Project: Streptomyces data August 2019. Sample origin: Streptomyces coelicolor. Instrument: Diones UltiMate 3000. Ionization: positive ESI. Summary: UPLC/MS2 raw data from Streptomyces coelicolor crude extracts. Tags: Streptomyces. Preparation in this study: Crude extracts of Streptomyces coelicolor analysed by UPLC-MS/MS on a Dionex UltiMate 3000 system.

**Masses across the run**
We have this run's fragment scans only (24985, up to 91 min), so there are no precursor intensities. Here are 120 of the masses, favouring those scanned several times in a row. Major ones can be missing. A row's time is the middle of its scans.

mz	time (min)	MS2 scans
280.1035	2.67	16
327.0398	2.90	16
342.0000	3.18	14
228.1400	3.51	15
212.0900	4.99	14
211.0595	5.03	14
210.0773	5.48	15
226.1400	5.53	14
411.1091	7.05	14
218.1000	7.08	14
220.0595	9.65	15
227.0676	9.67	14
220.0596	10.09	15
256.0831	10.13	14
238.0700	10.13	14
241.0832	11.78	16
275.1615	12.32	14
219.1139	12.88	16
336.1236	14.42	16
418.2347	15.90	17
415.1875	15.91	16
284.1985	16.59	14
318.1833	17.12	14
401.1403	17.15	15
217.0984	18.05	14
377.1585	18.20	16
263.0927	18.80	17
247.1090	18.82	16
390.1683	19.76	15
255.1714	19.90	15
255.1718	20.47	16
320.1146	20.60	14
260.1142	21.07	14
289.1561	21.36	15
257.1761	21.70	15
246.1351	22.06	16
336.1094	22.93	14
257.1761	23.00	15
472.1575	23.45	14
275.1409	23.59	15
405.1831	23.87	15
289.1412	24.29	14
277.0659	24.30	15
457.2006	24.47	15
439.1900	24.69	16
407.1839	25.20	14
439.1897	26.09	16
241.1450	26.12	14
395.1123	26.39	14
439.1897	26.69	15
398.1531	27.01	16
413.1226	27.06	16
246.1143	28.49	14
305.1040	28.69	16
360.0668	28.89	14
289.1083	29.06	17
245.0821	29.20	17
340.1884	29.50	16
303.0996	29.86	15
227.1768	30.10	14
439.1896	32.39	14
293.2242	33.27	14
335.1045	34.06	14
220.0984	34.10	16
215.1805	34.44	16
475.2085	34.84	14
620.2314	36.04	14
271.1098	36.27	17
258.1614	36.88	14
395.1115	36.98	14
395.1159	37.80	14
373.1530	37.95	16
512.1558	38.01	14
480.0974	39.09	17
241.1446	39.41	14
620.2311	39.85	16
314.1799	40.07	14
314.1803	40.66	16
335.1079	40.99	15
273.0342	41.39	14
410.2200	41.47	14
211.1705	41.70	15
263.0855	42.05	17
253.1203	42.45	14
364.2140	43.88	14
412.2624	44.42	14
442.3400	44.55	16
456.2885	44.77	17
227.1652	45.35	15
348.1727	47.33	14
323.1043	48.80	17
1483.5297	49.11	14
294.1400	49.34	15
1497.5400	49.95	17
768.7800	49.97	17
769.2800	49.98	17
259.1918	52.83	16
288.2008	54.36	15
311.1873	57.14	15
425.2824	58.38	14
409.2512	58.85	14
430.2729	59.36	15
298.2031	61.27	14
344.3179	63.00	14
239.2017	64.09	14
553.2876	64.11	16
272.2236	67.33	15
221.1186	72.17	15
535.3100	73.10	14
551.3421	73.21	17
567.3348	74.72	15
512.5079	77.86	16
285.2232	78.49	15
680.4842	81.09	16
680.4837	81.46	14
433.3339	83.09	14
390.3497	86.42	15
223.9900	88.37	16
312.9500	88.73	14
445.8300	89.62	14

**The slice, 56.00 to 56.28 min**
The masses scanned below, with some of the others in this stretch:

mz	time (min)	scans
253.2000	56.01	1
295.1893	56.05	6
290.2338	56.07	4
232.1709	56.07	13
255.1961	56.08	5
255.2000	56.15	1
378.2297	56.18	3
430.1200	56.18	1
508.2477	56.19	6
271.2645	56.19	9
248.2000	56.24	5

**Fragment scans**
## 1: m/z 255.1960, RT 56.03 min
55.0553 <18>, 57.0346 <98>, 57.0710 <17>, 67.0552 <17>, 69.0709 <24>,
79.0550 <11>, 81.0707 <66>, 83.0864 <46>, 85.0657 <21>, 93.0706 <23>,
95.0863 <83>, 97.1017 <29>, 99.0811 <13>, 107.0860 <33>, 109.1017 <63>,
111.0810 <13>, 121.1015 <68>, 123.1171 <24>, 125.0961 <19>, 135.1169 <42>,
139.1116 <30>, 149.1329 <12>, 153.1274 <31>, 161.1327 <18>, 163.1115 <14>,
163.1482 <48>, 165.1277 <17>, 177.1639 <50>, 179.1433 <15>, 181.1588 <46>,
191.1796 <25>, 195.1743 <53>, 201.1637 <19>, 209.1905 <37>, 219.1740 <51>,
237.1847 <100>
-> Level 3: related to the [M+H-2H2O]+ ion of bempedoic acid, CC(C)(CCCCCC(O)CCCCCC(C)(C)C(=O)O)C(=O)O, with -C4H6 (-54.0470 Da). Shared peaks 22, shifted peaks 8. That gives C15H27O3+. The formula is firmer than the structure.
Peaks:
55.0553 C4H7+
57.0710 C4H9+
67.0552 C5H7+
69.0709 C5H9+
79.0550 C6H7+
81.0707 C6H9+
83.0864 C6H11+
85.0657 C5H9O+
93.0706 C7H9+
95.0863 C7H11+
97.1017 C7H13+
99.0811 C6H11O+
107.0860 C8H11+
109.1017 C8H13+
111.0810 C7H11O+
121.1015 C9H13+
123.1171 C9H15+
125.0961 C8H13O+
135.1169 C10H15+
139.1116 C9H15O+
149.1329 C11H17+
153.1274 C10H17O+
161.1327 C12H17+
163.1482 C12H19+ loss of C3H8O3
165.1277 C11H17O+ loss of C4H10O2
177.1639 C13H21+ loss of C2H6O3
191.1796 C14H23+ loss of CH2O2 + H2O
195.1743 C13H23O+ loss of C2H4O2
209.1905 C14H25O+ loss of CH2O2
219.1740 C15H23O+ loss of 2 H2O
237.1847 C15H25O2+ loss of H2O

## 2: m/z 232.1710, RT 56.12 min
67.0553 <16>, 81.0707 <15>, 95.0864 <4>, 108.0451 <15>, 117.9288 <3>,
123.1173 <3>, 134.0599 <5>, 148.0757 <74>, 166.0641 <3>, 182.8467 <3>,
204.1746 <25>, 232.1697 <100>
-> Composition C15H22NO+; not identified further. Estimated probability 1.00.
Peaks:
67.0553 C5H7+
81.0707 C6H9+
95.0864 C7H11+
108.0451 C6H6NO+
134.0599 C8H8NO+ loss of C7H14
148.0757 C9H10NO+ loss of C6H12
204.1746 C14H22N+ loss of CO
232.1697 precursor

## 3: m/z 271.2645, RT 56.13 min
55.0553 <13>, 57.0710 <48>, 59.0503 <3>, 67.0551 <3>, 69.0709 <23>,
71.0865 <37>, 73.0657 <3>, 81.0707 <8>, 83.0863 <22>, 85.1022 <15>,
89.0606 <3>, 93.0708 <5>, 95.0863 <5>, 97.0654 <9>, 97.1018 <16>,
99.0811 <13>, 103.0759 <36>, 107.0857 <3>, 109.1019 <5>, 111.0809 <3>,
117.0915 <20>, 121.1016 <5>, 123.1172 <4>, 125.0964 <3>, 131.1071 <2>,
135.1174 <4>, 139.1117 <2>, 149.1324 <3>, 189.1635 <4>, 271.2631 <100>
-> Likely formula C17H34O2 ([M+H]+, ion C17H35O2+). Estimated probability 0.98.
Chance of each structure for C17H34O2 [M+H]+:
38% Methyl hexadecanoate, CCCCCCCCCCCCCCCC(=O)OC
62% other
Peaks:
55.0553 C4H7+
57.0710 C4H9+
67.0551 C5H7+
69.0709 C5H9+
71.0865 C5H11+
73.0657 C4H9O+
81.0707 C6H9+
83.0863 C6H11+
85.1022 C6H13+
93.0708 C7H9+
95.0863 C7H11+
97.0654 C6H9O+
97.1018 C7H13+
99.0811 C6H11O+
103.0759 C5H11O2+
107.0857 C8H11+
109.1019 C8H13+
111.0809 C7H11O+
117.0915 C6H13O2+
121.1016 C9H13+
123.1172 C9H15+
125.0964 C8H13O+
131.1071 C7H15O2+
135.1174 C10H15+
139.1117 C9H15O+
149.1324 C11H17+
271.2631 precursor

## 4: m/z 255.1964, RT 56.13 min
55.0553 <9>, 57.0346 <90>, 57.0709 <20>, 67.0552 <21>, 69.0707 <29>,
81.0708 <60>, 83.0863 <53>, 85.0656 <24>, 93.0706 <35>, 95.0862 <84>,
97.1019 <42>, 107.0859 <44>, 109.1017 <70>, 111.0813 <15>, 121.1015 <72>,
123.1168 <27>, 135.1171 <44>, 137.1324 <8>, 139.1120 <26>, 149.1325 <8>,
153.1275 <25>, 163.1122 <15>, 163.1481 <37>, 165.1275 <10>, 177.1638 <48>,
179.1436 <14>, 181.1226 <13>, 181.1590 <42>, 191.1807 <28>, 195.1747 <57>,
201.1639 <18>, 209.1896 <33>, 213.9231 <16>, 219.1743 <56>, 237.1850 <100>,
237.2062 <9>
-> Level 3: related to the [M+H-2H2O]+ ion of bempedoic acid, CC(C)(CCCCCC(O)CCCCCC(C)(C)C(=O)O)C(=O)O, with -C4H6 (-54.0470 Da). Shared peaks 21, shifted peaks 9. Ion formula C15H27O3+. Treat the relationship as a lead only.
Peaks:
55.0553 C4H7+
57.0709 C4H9+
67.0552 C5H7+
69.0707 C5H9+
81.0708 C6H9+
83.0863 C6H11+
85.0656 C5H9O+
93.0706 C7H9+
95.0862 C7H11+
97.1019 C7H13+
107.0859 C8H11+
109.1017 C8H13+
111.0813 C7H11O+
121.1015 C9H13+
123.1168 C9H15+
135.1171 C10H15+
137.1324 C10H17+
139.1120 C9H15O+
149.1325 C11H17+
153.1275 C10H17O+
163.1481 C12H19+ loss of C3H8O3
165.1275 C11H17O+ loss of C4H10O2
177.1638 C13H21+ loss of C2H6O3
191.1807 C14H23+ loss of CH2O2 + H2O
195.1747 C13H23O+ loss of C2H4O2
209.1896 C14H25O+ loss of CH2O2
219.1743 C15H23O+ loss of 2 H2O
237.1850 C15H25O2+ loss of H2O

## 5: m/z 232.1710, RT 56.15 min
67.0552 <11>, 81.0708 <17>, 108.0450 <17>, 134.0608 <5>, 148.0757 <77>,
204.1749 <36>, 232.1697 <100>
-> Composition C15H22NO+; not identified further. Estimated probability 1.00.
Peaks:
67.0552 C5H7+
81.0708 C6H9+
108.0450 C6H6NO+
134.0608 C8H8NO+ loss of C7H14
148.0757 C9H10NO+ loss of C6H12
204.1749 C14H22N+ loss of CO
232.1697 precursor

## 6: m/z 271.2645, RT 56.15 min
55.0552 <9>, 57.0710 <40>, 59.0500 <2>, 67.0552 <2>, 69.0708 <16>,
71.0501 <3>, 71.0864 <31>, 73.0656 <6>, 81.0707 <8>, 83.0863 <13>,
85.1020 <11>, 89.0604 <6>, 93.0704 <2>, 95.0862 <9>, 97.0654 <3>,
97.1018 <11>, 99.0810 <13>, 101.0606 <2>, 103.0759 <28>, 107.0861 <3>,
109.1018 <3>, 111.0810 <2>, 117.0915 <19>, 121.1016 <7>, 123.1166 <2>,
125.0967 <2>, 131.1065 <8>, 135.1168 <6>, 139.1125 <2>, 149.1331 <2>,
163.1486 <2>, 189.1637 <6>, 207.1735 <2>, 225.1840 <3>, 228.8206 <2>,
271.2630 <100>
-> Likely formula C17H34O2 ([M+H]+, ion C17H35O2+). Estimated probability 0.98. Class: Fatty Acyls.
Chance of each structure for C17H34O2 [M+H]+:
38% Methyl hexadecanoate, CCCCCCCCCCCCCCCC(=O)OC
62% other
Peaks:
55.0552 C4H7+
57.0710 C4H9+
59.0500 C3H7O+
67.0552 C5H7+
69.0708 C5H9+
71.0501 C4H7O+
71.0864 C5H11+
73.0656 C4H9O+
81.0707 C6H9+
83.0863 C6H11+
85.1020 C6H13+
93.0704 C7H9+
95.0862 C7H11+
97.0654 C6H9O+
97.1018 C7H13+
99.0810 C6H11O+
103.0759 C5H11O2+
107.0861 C8H11+
109.1018 C8H13+
111.0810 C7H11O+
117.0915 C6H13O2+
121.1016 C9H13+
123.1166 C9H15+
125.0967 C8H13O+
131.1065 C7H15O2+
135.1168 C10H15+
139.1125 C9H15O+
149.1331 C11H17+
271.2630 precursor

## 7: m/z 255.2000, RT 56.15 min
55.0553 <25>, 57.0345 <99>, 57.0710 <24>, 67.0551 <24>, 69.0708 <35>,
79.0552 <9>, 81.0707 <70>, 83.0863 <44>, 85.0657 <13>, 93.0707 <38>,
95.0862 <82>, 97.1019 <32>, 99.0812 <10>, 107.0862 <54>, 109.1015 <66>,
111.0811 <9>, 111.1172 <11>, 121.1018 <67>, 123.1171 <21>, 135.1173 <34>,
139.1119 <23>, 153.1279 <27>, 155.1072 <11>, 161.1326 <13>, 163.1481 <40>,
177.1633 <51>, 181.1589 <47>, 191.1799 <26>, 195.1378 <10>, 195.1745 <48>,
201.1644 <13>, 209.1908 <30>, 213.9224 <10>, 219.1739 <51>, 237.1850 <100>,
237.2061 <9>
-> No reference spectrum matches. No confident formula.

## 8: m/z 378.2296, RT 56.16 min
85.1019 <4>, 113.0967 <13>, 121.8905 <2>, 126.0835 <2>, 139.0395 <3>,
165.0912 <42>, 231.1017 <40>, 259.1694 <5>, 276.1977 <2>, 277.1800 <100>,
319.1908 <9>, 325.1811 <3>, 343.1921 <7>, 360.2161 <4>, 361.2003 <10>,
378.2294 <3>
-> Composition C21H32NO5+; not identified further. Estimated probability 0.99.
Peaks:
113.0967 C7H13O+
165.0912 C10H13O2+
231.1017 C14H15O3+
259.1694 C17H23O2+
277.1800 C17H25O3+
319.1908 C19H27O4+ loss of C2H5NO
343.1921 C21H27O4+ loss of H2O + NH3
360.2161 C21H30NO4+ loss of H2O
361.2003 C21H29O5+ loss of NH3
378.2294 precursor

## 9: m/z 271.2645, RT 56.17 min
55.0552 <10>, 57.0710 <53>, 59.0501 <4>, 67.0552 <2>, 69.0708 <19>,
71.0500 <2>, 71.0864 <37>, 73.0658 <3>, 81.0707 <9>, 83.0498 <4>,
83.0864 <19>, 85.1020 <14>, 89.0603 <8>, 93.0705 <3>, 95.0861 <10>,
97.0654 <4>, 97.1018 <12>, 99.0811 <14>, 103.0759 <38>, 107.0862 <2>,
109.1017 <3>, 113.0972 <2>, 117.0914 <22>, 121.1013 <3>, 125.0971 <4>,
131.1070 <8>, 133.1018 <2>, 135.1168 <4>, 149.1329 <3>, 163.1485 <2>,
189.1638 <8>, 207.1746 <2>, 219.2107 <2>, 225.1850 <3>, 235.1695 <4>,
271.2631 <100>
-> Likely formula C17H34O2 ([M+H]+, ion C17H35O2+). Estimated probability 0.97.
Chance of each structure for C17H34O2 [M+H]+:
38% Methyl hexadecanoate, CCCCCCCCCCCCCCCC(=O)OC
62% other
Peaks:
55.0552 C4H7+
57.0710 C4H9+
59.0501 C3H7O+
67.0552 C5H7+
69.0708 C5H9+
71.0864 C5H11+
73.0658 C4H9O+
81.0707 C6H9+
83.0498 C5H7O+
83.0864 C6H11+
85.1020 C6H13+
93.0705 C7H9+
95.0861 C7H11+
97.0654 C6H9O+
97.1018 C7H13+
99.0811 C6H11O+
103.0759 C5H11O2+
107.0862 C8H11+
109.1017 C8H13+
117.0914 C6H13O2+
121.1013 C9H13+
125.0971 C8H13O+
131.1070 C7H15O2+
135.1168 C10H15+
149.1329 C11H17+
271.2631 precursor

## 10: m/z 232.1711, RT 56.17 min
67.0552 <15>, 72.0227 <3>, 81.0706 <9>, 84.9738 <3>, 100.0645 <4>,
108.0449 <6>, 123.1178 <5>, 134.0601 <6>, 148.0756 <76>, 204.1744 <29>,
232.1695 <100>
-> Composition C15H22NO+; not identified further. Estimated probability 1.00.
Peaks:
67.0552 C5H7+
81.0706 C6H9+
108.0449 C6H6NO+
123.1178 C9H15+
134.0601 C8H8NO+ loss of C7H14
148.0756 C9H10NO+ loss of C6H12
204.1744 C14H22N+ loss of CO
232.1695 precursor

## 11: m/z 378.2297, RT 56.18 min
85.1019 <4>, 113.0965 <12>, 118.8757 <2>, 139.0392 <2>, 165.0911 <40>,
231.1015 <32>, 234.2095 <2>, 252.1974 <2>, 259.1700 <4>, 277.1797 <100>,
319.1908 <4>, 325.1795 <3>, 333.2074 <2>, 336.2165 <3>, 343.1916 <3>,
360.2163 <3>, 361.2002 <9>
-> Composition C21H32NO5+; not identified further. Estimated probability 0.99.
Peaks:
85.1019 C6H13+
113.0965 C7H13O+
165.0911 C10H13O2+
231.1015 C14H15O3+
259.1700 C17H23O2+
277.1797 C17H25O3+
361.2002 C21H29O5+ loss of NH3

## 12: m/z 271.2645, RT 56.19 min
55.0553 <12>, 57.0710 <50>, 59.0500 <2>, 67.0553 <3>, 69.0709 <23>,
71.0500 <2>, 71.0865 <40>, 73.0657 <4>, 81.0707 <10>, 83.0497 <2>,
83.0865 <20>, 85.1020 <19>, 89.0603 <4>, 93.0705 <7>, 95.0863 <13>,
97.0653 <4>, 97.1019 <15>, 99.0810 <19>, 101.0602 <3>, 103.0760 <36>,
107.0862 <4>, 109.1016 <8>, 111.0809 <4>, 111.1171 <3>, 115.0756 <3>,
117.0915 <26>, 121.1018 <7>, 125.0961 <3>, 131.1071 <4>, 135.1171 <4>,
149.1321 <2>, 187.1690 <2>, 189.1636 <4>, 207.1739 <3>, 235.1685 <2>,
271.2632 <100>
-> Likely formula C17H34O2 ([M+H]+, ion C17H35O2+). Estimated probability 0.98. Class: Fatty Acyls.
Chance of each structure for C17H34O2 [M+H]+:
38% Methyl hexadecanoate, CCCCCCCCCCCCCCCC(=O)OC
62% other
Peaks:
55.0553 C4H7+
57.0710 C4H9+
59.0500 C3H7O+
67.0553 C5H7+
69.0709 C5H9+
71.0500 C4H7O+
71.0865 C5H11+
73.0657 C4H9O+
81.0707 C6H9+
83.0497 C5H7O+
83.0865 C6H11+
85.1020 C6H13+
93.0705 C7H9+
95.0863 C7H11+
97.0653 C6H9O+
97.1019 C7H13+
99.0810 C6H11O+
101.0602 C5H9O2+
103.0760 C5H11O2+
107.0862 C8H11+
109.1016 C8H13+
111.0809 C7H11O+
111.1171 C8H15+
115.0756 C6H11O2+
117.0915 C6H13O2+
121.1018 C9H13+
125.0961 C8H13O+
131.1071 C7H15O2+
135.1171 C10H15+
149.1321 C11H17+
187.1690 C11H23O2+ loss of C6H12
271.2632 precursor

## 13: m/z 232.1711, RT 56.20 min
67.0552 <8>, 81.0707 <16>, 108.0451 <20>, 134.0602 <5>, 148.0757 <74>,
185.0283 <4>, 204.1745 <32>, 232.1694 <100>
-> Composition C15H22NO+; not identified further. Estimated probability 1.00.
Peaks:
67.0552 C5H7+
81.0707 C6H9+
108.0451 C6H6NO+
134.0602 C8H8NO+ loss of C7H14
148.0757 C9H10NO+ loss of C6H12
204.1745 C14H22N+ loss of CO
232.1694 precursor

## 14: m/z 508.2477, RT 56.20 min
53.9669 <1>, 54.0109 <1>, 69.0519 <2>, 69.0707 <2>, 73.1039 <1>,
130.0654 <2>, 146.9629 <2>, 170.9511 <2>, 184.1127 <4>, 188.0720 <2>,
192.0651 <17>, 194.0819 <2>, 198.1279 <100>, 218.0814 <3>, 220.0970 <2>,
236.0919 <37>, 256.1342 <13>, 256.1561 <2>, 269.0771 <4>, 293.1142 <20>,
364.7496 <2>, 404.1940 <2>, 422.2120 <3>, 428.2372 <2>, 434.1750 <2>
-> Likely formula C28H33N3O6 ([M+H]+, ion C28H34N3O6+). Estimated probability 0.89.
Peaks:
192.0651 C10H10NO3+
198.1279 C14H16N+
236.0919 C12H14NO4+
256.1342 C16H18NO2+
269.0771 C11H13N2O6+
293.1142 C14H17N2O5+

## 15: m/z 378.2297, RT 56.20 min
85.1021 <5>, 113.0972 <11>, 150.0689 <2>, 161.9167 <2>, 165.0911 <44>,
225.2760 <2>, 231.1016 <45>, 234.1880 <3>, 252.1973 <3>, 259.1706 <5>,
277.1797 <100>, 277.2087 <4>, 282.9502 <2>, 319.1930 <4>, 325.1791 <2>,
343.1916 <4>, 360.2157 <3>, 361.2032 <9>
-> Composition C21H32NO5+; not identified further. Estimated probability 0.99.
Peaks:
85.1021 C6H13+
113.0972 C7H13O+
165.0911 C10H13O2+
231.1016 C14H15O3+
259.1706 C17H23O2+
277.1797 C17H25O3+
343.1916 C21H27O4+ loss of H2O + NH3
361.2032 C21H29O5+ loss of NH3

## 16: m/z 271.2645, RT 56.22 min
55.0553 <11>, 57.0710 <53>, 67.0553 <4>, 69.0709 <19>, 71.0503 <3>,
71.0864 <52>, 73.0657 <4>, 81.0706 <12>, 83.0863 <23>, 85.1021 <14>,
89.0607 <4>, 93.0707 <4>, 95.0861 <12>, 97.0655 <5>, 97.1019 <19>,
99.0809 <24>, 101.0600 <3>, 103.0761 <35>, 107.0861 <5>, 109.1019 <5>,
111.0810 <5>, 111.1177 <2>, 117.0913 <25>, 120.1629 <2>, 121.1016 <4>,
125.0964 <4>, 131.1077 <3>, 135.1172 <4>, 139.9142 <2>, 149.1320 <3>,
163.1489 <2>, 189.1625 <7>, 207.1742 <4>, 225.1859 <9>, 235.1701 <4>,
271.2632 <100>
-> Likely formula C17H34O2 ([M+H]+, ion C17H35O2+). Estimated probability 0.97. Class: Fatty Acyls.
Chance of each structure for C17H34O2 [M+H]+:
38% Methyl hexadecanoate, CCCCCCCCCCCCCCCC(=O)OC
62% other
Peaks:
55.0553 C4H7+
57.0710 C4H9+
67.0553 C5H7+
69.0709 C5H9+
71.0503 C4H7O+
71.0864 C5H11+
73.0657 C4H9O+
81.0706 C6H9+
83.0863 C6H11+
85.1021 C6H13+
93.0707 C7H9+
95.0861 C7H11+
97.0655 C6H9O+
97.1019 C7H13+
99.0809 C6H11O+
101.0600 C5H9O2+
103.0761 C5H11O2+
107.0861 C8H11+
109.1019 C8H13+
111.0810 C7H11O+
111.1177 C8H15+
117.0913 C6H13O2+
121.1016 C9H13+
125.0964 C8H13O+
131.1077 C7H15O2+
135.1172 C10H15+
149.1320 C11H17+
271.2632 precursor

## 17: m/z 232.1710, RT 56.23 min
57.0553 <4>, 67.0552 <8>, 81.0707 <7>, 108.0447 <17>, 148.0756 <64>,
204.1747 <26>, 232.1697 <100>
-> Composition C15H22NO+; not identified further. Estimated probability 1.00.
Peaks:
67.0552 C5H7+
81.0707 C6H9+
108.0447 C6H6NO+
148.0756 C9H10NO+ loss of C6H12
204.1747 C14H22N+ loss of CO
232.1697 precursor

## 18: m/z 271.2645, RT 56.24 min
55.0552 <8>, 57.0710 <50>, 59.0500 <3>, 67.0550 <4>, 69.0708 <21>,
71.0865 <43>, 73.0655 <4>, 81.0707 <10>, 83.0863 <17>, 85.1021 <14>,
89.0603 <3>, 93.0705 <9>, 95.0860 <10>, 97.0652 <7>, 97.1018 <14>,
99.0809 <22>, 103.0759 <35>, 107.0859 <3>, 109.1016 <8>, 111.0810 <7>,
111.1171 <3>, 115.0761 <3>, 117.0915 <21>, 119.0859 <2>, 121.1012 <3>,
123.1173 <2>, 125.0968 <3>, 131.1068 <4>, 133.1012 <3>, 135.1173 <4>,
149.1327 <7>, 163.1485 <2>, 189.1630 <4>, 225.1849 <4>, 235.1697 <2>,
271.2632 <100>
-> Likely formula C17H34O2 ([M+H]+, ion C17H35O2+). Estimated probability 0.97. Class: Fatty Acyls.
Chance of each structure for C17H34O2 [M+H]+:
38% Methyl hexadecanoate, CCCCCCCCCCCCCCCC(=O)OC
62% other
Peaks:
55.0552 C4H7+
57.0710 C4H9+
59.0500 C3H7O+
67.0550 C5H7+
69.0708 C5H9+
71.0865 C5H11+
73.0655 C4H9O+
81.0707 C6H9+
83.0863 C6H11+
85.1021 C6H13+
93.0705 C7H9+
95.0860 C7H11+
97.0652 C6H9O+
97.1018 C7H13+
99.0809 C6H11O+
103.0759 C5H11O2+
107.0859 C8H11+
109.1016 C8H13+
111.0810 C7H11O+
111.1171 C8H15+
115.0761 C6H11O2+
117.0915 C6H13O2+
121.1012 C9H13+
123.1173 C9H15+
125.0968 C8H13O+
131.1068 C7H15O2+
135.1173 C10H15+
149.1327 C11H17+
271.2632 precursor

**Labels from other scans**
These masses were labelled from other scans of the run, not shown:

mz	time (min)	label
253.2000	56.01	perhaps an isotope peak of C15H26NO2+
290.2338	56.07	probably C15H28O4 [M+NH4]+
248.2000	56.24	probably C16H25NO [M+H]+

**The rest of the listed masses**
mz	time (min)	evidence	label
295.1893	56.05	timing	probably [M+Na]+ of the molecule that gives 290.2338 (C15H28O4)
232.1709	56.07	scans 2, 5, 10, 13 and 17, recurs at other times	C15H22NO+ (perhaps background, or a peak's tail)
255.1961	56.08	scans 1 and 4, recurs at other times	C15H27O3+ (perhaps background, or a peak's tail)
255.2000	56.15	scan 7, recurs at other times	no label (perhaps background, or a peak's tail)
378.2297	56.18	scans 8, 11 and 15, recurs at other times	C21H32NO5+ (perhaps background, or a peak's tail)
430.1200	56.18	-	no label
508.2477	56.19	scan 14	probably C28H33N3O6 [M+H]+
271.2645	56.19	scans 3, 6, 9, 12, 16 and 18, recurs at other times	probably C17H34O2 [M+H]+ (perhaps background, or a peak's tail)

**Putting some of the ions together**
- At 56.07 min, 2 masses probably come from one molecule, C15H28O4: 290.2338 [M+NH4]+ and 295.1893 [M+Na]+.